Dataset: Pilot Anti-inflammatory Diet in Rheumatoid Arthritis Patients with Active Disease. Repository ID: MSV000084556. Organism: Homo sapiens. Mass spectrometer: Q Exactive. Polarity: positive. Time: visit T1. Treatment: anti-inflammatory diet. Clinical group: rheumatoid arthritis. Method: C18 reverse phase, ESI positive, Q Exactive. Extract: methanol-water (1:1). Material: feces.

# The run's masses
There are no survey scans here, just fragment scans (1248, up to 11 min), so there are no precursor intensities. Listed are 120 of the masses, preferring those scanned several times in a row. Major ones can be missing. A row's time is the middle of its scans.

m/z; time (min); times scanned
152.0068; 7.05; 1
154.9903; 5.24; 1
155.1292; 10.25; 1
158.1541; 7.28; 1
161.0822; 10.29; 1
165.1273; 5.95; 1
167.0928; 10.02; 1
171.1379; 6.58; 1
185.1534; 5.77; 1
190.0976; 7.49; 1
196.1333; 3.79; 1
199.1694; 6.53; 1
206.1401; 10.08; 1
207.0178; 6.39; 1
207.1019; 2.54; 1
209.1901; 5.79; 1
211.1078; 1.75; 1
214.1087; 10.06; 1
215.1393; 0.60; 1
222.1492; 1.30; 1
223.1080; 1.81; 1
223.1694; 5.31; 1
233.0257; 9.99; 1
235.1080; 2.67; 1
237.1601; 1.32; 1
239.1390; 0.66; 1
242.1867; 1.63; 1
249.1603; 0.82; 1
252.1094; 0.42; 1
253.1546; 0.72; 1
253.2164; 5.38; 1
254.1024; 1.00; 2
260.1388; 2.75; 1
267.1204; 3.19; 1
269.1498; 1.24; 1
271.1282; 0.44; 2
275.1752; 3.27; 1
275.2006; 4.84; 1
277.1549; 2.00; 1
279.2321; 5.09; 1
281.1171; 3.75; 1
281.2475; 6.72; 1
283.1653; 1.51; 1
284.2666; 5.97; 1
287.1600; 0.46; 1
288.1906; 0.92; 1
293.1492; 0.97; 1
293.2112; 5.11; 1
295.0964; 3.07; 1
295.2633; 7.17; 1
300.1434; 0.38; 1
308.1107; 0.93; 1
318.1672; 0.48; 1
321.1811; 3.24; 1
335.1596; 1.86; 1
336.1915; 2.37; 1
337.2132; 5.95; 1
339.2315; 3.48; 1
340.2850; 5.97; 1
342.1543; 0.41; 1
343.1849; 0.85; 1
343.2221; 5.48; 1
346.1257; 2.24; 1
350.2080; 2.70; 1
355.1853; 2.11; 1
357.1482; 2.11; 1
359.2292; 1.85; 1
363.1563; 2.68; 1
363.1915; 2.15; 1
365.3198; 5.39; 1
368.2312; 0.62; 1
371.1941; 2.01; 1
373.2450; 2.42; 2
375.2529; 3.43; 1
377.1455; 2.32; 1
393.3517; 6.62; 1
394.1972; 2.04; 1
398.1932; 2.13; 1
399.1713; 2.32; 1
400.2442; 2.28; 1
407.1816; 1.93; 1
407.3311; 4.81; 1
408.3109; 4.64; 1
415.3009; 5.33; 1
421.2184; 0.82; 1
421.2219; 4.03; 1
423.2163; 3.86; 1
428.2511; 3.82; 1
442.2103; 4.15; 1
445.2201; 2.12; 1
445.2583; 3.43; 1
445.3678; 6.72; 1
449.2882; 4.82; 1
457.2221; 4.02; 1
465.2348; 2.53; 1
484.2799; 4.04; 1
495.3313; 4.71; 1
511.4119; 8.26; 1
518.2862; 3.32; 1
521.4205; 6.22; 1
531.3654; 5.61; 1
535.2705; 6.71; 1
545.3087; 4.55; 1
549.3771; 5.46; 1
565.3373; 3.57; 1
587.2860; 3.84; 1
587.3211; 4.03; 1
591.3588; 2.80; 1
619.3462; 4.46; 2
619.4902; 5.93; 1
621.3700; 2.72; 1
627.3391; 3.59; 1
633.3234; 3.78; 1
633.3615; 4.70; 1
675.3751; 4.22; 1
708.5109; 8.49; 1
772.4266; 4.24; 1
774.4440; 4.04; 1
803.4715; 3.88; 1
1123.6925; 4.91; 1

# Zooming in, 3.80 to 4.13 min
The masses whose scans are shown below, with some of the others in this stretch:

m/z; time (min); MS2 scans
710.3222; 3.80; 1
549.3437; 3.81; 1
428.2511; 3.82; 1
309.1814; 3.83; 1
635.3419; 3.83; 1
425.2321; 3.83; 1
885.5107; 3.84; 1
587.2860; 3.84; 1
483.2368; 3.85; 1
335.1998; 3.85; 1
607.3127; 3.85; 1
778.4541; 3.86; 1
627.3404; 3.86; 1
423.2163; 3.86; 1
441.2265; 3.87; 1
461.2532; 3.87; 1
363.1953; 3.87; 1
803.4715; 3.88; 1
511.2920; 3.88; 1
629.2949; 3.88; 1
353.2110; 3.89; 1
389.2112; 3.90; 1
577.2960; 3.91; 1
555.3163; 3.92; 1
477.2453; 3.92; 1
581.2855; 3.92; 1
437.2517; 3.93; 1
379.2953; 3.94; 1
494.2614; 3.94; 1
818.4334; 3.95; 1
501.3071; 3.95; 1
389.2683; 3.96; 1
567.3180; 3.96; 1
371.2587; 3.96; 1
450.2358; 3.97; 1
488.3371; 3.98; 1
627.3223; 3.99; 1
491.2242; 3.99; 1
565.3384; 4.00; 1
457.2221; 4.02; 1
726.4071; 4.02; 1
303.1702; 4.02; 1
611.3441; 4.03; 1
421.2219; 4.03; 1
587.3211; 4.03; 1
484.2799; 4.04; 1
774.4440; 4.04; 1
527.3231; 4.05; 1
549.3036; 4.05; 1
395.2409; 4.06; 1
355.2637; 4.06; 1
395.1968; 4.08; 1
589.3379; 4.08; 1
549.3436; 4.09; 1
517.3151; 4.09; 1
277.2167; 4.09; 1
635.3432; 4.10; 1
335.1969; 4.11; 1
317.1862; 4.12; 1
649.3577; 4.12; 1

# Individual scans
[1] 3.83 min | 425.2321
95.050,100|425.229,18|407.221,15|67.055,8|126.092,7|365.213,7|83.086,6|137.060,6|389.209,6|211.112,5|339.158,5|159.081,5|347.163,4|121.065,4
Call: Ion formula C26H33O5+; adduct and structure open. (p = 0.99).
Assigned peaks:
- m/z 67.055 C5H7+
- m/z 83.086 C6H11+
- m/z 95.050 C6H7O+
- m/z 121.065 C8H9O+
- m/z 137.060 C8H9O2+
- m/z 159.081 C11H11O+
- m/z 211.112 C15H15O+
- m/z 365.213 C24H29O3+
- m/z 425.229 C26H33O5+ (precursor)

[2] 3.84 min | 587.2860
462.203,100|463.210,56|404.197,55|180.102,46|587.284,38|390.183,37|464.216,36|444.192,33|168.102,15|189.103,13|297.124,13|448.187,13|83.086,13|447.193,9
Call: C33H39N4O6+; most likely C33H38N4O6 as [M+H]+. No structure assigned. (p = 0.95). Class: Tetrapyrroles and derivatives.
Assigned peaks:
- m/z 83.086 C6H11+
- m/z 168.102 C9H14NO2+
- m/z 180.102 C10H14NO2+
- m/z 189.103 C11H13N2O+
- m/z 297.124 C17H17N2O3+
- m/z 390.183 C23H24N3O3+
- m/z 404.197 C24H26N3O3+
- m/z 444.192 C26H26N3O4+
- m/z 447.193 C26H27N2O5+
- m/z 448.187 C25H26N3O5+
- m/z 462.203 C26H28N3O5+
- m/z 587.284 C33H39N4O6+ (precursor)

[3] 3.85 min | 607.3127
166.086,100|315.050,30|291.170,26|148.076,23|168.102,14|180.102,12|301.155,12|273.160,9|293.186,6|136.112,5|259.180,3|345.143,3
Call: Tentative composition C33H43N4O7+. (p = 0.83). Class: Tetrapyrroles and derivatives.
Assigned peaks:
- m/z 136.112 C9H14N+
- m/z 148.076 C9H10NO+
- m/z 166.086 C9H12NO2+
- m/z 168.102 C9H14NO2+
- m/z 180.102 C10H14NO2+
- m/z 291.170 C16H23N2O3+
- m/z 301.155 C17H21N2O3+
- m/z 315.050 C16H11O7+

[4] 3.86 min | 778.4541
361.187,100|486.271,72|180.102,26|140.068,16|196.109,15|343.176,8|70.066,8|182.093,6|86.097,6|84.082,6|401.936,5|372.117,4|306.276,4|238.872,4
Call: Low-mass fragments fit 86.097 C5H12N+, 84.082 C5H10N+.

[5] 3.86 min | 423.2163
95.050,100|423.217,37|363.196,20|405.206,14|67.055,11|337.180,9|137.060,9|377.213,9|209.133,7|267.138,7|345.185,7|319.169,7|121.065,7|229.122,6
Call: Ion formula C26H31O5+; adduct and structure open. (p = 0.97).
Assigned peaks:
- m/z 67.055 C5H7+
- m/z 95.050 C6H7O+
- m/z 121.065 C8H9O+
- m/z 137.060 C8H9O2+
- m/z 209.133 C16H17+
- m/z 267.138 C18H19O2+
- m/z 319.169 C22H23O2+
- m/z 337.180 C22H25O3+
- m/z 345.185 C24H25O2+
- m/z 363.196 C24H27O3+
- m/z 377.213 C25H29O3+
- m/z 405.206 C26H29O4+
- m/z 423.217 C26H31O5+ (precursor)

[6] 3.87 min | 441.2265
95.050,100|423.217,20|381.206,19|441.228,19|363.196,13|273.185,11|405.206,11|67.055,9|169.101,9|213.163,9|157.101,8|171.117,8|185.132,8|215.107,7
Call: Ion formula C26H33O6+; adduct and structure open. (p = 0.98).
Assigned peaks:
- m/z 67.055 C5H7+
- m/z 95.050 C6H7O+
- m/z 157.101 C12H13+
- m/z 169.101 C13H13+
- m/z 171.117 C13H15+
- m/z 185.132 C14H17+
- m/z 215.107 C14H15O2+
- m/z 273.185 C18H25O2+
- m/z 363.196 C24H27O3+
- m/z 381.206 C24H29O4+
- m/z 405.206 C26H29O4+
- m/z 423.217 C26H31O5+
- m/z 441.228 C26H33O6+ (precursor)

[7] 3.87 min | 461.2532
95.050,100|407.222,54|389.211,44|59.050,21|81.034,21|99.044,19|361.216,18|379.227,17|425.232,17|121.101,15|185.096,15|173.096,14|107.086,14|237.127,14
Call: C26H37O7+; most likely C26H36O7 as [M+H]+. No structure assigned. (p = 0.95).
Assigned peaks:
- m/z 59.050 C3H7O+
- m/z 81.034 C5H5O+
- m/z 95.050 C6H7O+
- m/z 99.044 C5H7O2+
- m/z 107.086 C8H11+
- m/z 121.101 C9H13+
- m/z 173.096 C12H13O+
- m/z 185.096 C13H13O+
- m/z 237.127 C17H17O+
- m/z 389.211 C26H29O3+
- m/z 407.222 C26H31O4+

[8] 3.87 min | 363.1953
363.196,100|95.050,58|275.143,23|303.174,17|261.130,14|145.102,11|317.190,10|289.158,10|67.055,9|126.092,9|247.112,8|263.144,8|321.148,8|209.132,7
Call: Tentative composition C24H27O3+. (p = 0.73).
Assigned peaks:
- m/z 67.055 C5H7+
- m/z 95.050 C6H7O+
- m/z 145.102 C11H13+
- m/z 209.132 C16H17+
- m/z 247.112 C18H15O+
- m/z 263.144 C19H19O+
- m/z 363.196 C24H27O3+ (precursor)

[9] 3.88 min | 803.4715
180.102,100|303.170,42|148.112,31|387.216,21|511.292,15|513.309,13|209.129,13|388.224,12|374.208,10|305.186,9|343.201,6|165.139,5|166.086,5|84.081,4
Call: Low-mass fragments fit 165.139 C10H17N2+, 148.112 C10H14N+.

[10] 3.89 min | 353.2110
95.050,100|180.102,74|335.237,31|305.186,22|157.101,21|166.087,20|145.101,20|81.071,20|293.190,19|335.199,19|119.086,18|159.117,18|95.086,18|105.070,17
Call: Tentative composition C23H29O3+. (p = 0.84).
Assigned peaks:
- m/z 81.071 C6H9+
- m/z 95.050 C6H7O+
- m/z 95.086 C7H11+
- m/z 105.070 C8H9+
- m/z 119.086 C9H11+
- m/z 145.101 C11H13+
- m/z 157.101 C12H13+
- m/z 159.117 C12H15+
- m/z 293.190 C21H25O+

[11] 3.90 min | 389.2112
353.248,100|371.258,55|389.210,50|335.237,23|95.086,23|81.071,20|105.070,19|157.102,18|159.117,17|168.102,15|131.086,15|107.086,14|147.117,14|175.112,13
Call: Low-mass fragments fit 159.117 C12H15+, 157.102 C12H13+, 147.117 C11H15+, 131.086 C10H11+, 107.086 C8H11+, 105.070 C8H9+, 95.086 C7H11+, 81.071 C6H9+.

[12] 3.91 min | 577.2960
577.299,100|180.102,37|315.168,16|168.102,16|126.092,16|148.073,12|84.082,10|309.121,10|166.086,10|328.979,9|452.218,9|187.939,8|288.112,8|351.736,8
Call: Low-mass fragments fit 126.092 C7H12NO+, 84.082 C5H10N+. Often a marker: 84.082 (lysine or pipecolate immonium); isomers are possible.

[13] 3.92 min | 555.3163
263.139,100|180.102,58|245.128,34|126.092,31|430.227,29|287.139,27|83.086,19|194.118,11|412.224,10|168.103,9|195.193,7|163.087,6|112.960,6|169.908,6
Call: Low-mass fragments fit 168.103 C9H14NO2+, 126.092 C7H12NO+, 83.086 C6H11+.

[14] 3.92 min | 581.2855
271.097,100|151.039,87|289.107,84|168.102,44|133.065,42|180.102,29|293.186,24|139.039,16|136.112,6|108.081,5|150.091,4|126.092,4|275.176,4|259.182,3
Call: Low-mass fragments fit 139.039 C7H7O3+, 136.112 C9H14N+, 108.081 C7H10N+. Tentative formulas, best first: C32H41N2O8+ 0.30.

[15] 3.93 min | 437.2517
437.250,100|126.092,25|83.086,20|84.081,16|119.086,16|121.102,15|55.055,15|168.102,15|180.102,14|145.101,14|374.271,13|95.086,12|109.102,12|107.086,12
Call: Low-mass fragments fit 145.101 C11H13+, 126.092 C7H12NO+, 121.102 C9H13+, 119.086 C9H11+, 109.102 C8H13+, 107.086 C8H11+, 95.086 C7H11+, 84.081 C5H10N+, 83.086 C6H11+, 55.055 C4H7+. Often a marker: 84.081 (lysine or pipecolate immonium); isomers are possible.

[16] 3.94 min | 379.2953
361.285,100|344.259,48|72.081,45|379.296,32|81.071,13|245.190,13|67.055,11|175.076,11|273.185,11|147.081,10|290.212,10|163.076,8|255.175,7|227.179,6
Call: C22H39N2O3+; most likely C22H38N2O3 as [M+H]+. No structure assigned. (p = 0.88).
Assigned peaks:
- m/z 67.055 C5H7+
- m/z 72.081 C4H10N+
- m/z 81.071 C6H9+
- m/z 147.081 C10H11O+
- m/z 163.076 C10H11O2+
- m/z 175.076 C11H11O2+
- m/z 245.190 C17H25O+
- m/z 290.212 C18H28NO2+
- m/z 344.259 C22H34NO2+
- m/z 361.285 C22H37N2O2+
- m/z 379.296 C22H39N2O3+ (precursor)

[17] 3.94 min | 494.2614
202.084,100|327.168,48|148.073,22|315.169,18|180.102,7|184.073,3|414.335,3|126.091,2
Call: Tentative formulas, best first: C22H40NO11+ 0.13.

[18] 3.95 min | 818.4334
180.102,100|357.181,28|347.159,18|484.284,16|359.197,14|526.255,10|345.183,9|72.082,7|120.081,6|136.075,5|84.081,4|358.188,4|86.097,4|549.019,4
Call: Low-mass fragments fit 120.081 C8H10N+, 72.082 C4H10N+.

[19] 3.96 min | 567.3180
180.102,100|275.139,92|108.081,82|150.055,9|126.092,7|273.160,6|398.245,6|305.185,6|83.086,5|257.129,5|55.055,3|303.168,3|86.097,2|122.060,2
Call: C31H43N4O6+; most likely C31H42N4O6 as [M+H]+. No structure assigned. This ion alone may not settle the call. (p = 0.72).
Assigned peaks:
- m/z 83.086 C6H11+
- m/z 108.081 C7H10N+
- m/z 126.092 C7H12NO+
- m/z 150.055 C8H8NO2+
- m/z 180.102 C10H14NO2+
- m/z 257.129 C15H17N2O2+
- m/z 273.160 C16H21N2O2+
- m/z 275.139 C15H19N2O3+
- m/z 398.245 C23H32N3O3+

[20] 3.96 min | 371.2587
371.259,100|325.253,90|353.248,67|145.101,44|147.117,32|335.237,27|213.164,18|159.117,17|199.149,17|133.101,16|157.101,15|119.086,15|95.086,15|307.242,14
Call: Ion formula C24H35O3+; adduct and structure open. (p = 1.00). Class: Steroids and steroid derivatives.
Assigned peaks:
- m/z 95.086 C7H11+
- m/z 119.086 C9H11+
- m/z 133.101 C10H13+
- m/z 145.101 C11H13+
- m/z 147.117 C11H15+
- m/z 157.101 C12H13+
- m/z 159.117 C12H15+
- m/z 199.149 C15H19+
- m/z 213.164 C16H21+
- m/z 325.253 C23H33O+
- m/z 335.237 C24H31O+
- m/z 353.248 C24H33O2+
- m/z 371.259 C24H35O3+ (precursor)

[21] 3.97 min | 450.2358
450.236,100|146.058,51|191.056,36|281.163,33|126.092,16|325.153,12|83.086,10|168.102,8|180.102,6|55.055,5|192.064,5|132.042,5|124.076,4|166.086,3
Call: Low-mass fragments fit 126.092 C7H12NO+, 124.076 C7H10NO+, 83.086 C6H11+, 55.055 C4H7+.

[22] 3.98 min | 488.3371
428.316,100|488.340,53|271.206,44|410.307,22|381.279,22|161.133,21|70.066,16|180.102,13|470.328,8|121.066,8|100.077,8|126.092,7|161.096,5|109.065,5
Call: Ion formula C29H46NO5+; adduct and structure open. (p = 1.00). Class: Steroids and steroid derivatives.
Assigned peaks:
- m/z 70.066 C4H8N+
- m/z 100.077 C5H10NO+
- m/z 109.065 C7H9O+
- m/z 121.066 C8H9O+
- m/z 126.092 C7H12NO+
- m/z 161.096 C11H13O+
- m/z 161.133 C12H17+
- m/z 180.102 C10H14NO2+
- m/z 271.206 C19H27O+
- m/z 381.279 C26H37O2+
- m/z 410.307 C27H40NO2+
- m/z 428.316 C27H42NO3+
- m/z 470.328 C29H44NO4+
- m/z 488.340 C29H46NO5+ (precursor)

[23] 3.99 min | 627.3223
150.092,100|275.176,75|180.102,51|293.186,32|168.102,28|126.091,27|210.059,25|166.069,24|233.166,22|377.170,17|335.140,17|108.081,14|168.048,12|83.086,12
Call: C33H47N4O6S+; most likely C33H46N4O6S as [M+H]+. No structure assigned. (p = 0.79).
Assigned peaks:
- m/z 83.086 C6H11+
- m/z 108.081 C7H10N+
- m/z 126.091 C7H12NO+
- m/z 150.092 C9H12NO+
- m/z 166.069 C9H12NS+
- m/z 168.048 C8H10NOS+
- m/z 168.102 C9H14NO2+
- m/z 180.102 C10H14NO2+
- m/z 210.059 C10H12NO2S+
- m/z 233.166 C14H21N2O+
- m/z 275.176 C16H23N2O2+
- m/z 377.170 C23H25N2OS+

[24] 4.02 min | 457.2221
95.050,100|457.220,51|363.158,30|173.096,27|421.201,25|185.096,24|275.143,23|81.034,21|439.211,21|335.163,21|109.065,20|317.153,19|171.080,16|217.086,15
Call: Precursor loses 2 H2O to 421.201. Low-mass fragments fit 109.065 C7H9O+, 95.050 C6H7O+, 81.034 C5H5O+.

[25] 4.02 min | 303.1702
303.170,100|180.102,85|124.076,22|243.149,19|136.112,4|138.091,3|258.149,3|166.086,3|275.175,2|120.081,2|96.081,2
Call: Ion formula C17H23N2O3+; adduct and structure open. (p = 0.97). Class: Tetrapyrroles and derivatives.
Assigned peaks:
- m/z 124.076 C7H10NO+
- m/z 136.112 C9H14N+
- m/z 180.102 C10H14NO2+
- m/z 243.149 C15H19N2O+
- m/z 303.170 C17H23N2O3+ (precursor)

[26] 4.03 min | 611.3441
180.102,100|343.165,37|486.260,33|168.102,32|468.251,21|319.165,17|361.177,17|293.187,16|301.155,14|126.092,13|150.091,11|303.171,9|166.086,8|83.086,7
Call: C33H47N4O7+; most likely C33H46N4O7 as [M+H]+. No structure assigned. (p = 0.95). Class: Tetrapyrroles and derivatives.
Assigned peaks:
- m/z 83.086 C6H11+
- m/z 126.092 C7H12NO+
- m/z 150.091 C9H12NO+
- m/z 166.086 C9H12NO2+
- m/z 168.102 C9H14NO2+
- m/z 180.102 C10H14NO2+
- m/z 293.187 C16H25N2O3+
- m/z 301.155 C17H21N2O3+
- m/z 303.171 C17H23N2O3+
- m/z 319.165 C17H23N2O4+
- m/z 343.165 C19H23N2O4+
- m/z 361.177 C19H25N2O5+
- m/z 468.251 C26H34N3O5+
- m/z 486.260 C26H36N3O6+

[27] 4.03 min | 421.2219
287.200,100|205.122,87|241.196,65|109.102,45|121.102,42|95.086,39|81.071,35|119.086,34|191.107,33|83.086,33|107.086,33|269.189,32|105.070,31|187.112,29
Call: Low-mass fragments fit 121.102 C9H13+, 119.086 C9H11+, 109.102 C8H13+, 107.086 C8H11+, 105.070 C8H9+, 95.086 C7H11+, 83.086 C6H11+, 81.071 C6H9+.

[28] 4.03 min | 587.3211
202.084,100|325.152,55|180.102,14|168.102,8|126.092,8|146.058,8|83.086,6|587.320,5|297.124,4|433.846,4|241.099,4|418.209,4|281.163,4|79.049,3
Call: Low-mass fragments fit 126.092 C7H12NO+, 83.086 C6H11+.

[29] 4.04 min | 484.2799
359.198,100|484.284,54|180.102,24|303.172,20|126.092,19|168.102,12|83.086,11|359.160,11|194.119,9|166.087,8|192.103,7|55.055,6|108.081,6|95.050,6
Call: Low-mass fragments fit 126.092 C7H12NO+, 108.081 C7H10N+, 83.086 C6H11+.

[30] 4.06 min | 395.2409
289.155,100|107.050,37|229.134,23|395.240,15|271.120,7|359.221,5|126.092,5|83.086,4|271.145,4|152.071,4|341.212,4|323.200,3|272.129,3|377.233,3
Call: Low-mass fragments fit 126.092 C7H12NO+, 107.050 C7H7O+.

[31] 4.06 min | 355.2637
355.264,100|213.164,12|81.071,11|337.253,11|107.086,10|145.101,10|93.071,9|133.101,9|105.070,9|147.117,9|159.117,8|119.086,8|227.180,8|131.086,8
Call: C24H35O2+; most likely C24H38O4 as [M+H-2H2O]+. No structure assigned. (p = 0.76). Class: Steroids and steroid derivatives.
Assigned peaks:
- m/z 81.071 C6H9+
- m/z 93.071 C7H9+
- m/z 105.070 C8H9+
- m/z 107.086 C8H11+
- m/z 119.086 C9H11+
- m/z 131.086 C10H11+
- m/z 133.101 C10H13+
- m/z 145.101 C11H13+
- m/z 147.117 C11H15+
- m/z 159.117 C12H15+
- m/z 213.164 C16H21+
- m/z 227.180 C17H23+
- m/z 337.253 C24H33O+
- m/z 355.264 C24H35O2+ (precursor)

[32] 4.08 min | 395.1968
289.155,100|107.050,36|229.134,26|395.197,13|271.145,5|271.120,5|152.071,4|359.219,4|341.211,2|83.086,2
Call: C23H27N2O4+; most likely C23H26N2O4 as [M+H]+. No structure assigned. (p = 0.96).
Assigned peaks:
- m/z 107.050 C7H7O+
- m/z 152.071 C8H10NO2+
- m/z 229.134 C14H17N2O+
- m/z 271.145 C16H19N2O2+
- m/z 289.155 C16H21N2O3+
- m/z 395.197 C23H27N2O4+ (precursor)

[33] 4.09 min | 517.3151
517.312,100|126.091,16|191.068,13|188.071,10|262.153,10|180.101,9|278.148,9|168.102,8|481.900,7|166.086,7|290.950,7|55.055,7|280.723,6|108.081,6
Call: Tentative composition C28H46NaO7+. A better scan would help confirm this.

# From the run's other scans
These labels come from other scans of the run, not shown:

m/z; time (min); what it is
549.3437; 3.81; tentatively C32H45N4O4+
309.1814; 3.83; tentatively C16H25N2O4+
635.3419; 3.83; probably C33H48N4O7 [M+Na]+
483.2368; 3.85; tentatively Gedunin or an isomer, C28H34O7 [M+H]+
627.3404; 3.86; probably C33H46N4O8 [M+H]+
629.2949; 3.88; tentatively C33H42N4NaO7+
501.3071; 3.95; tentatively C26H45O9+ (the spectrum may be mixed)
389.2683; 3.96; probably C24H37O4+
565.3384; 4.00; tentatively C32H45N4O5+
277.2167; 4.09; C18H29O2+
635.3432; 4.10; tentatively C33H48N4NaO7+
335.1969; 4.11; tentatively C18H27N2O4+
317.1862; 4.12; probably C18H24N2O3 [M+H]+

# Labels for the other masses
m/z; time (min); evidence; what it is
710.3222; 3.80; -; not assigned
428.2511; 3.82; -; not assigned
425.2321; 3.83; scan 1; C26H33O5+
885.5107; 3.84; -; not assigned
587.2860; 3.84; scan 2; probably C33H38N4O6 [M+H]+
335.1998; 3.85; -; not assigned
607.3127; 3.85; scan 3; tentatively C33H43N4O7+
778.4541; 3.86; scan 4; not assigned
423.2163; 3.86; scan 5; C26H31O5+
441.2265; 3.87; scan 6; C26H33O6+
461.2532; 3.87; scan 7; probably C26H36O7 [M+H]+
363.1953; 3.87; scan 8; tentatively C24H27O3+
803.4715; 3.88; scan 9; not assigned
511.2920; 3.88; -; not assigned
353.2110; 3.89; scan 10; tentatively C23H29O3+
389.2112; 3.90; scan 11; not assigned
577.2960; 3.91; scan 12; not assigned
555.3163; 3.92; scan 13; not assigned
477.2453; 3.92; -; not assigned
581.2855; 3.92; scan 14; not assigned
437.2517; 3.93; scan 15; not assigned
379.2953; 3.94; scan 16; probably C22H38N2O3 [M+H]+
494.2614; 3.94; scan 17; not assigned
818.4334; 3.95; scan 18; not assigned
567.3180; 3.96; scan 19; probably C31H42N4O6 [M+H]+
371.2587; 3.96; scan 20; C24H35O3+
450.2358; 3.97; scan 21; not assigned
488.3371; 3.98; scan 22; C29H46NO5+
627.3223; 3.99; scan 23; probably C33H46N4O6S [M+H]+
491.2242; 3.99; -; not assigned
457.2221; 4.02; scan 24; not assigned
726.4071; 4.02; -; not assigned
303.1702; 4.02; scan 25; C17H23N2O3+
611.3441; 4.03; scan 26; probably C33H46N4O7 [M+H]+
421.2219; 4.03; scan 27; not assigned
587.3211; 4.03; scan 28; not assigned
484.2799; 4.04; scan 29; not assigned
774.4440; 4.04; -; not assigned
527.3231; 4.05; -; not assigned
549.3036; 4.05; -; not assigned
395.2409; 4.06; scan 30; not assigned
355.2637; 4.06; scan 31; probably C24H38O4 [M+H-2H2O]+
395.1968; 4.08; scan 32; probably C23H26N2O4 [M+H]+
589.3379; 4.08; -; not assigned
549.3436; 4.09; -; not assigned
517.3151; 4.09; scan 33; tentatively C28H46NaO7+
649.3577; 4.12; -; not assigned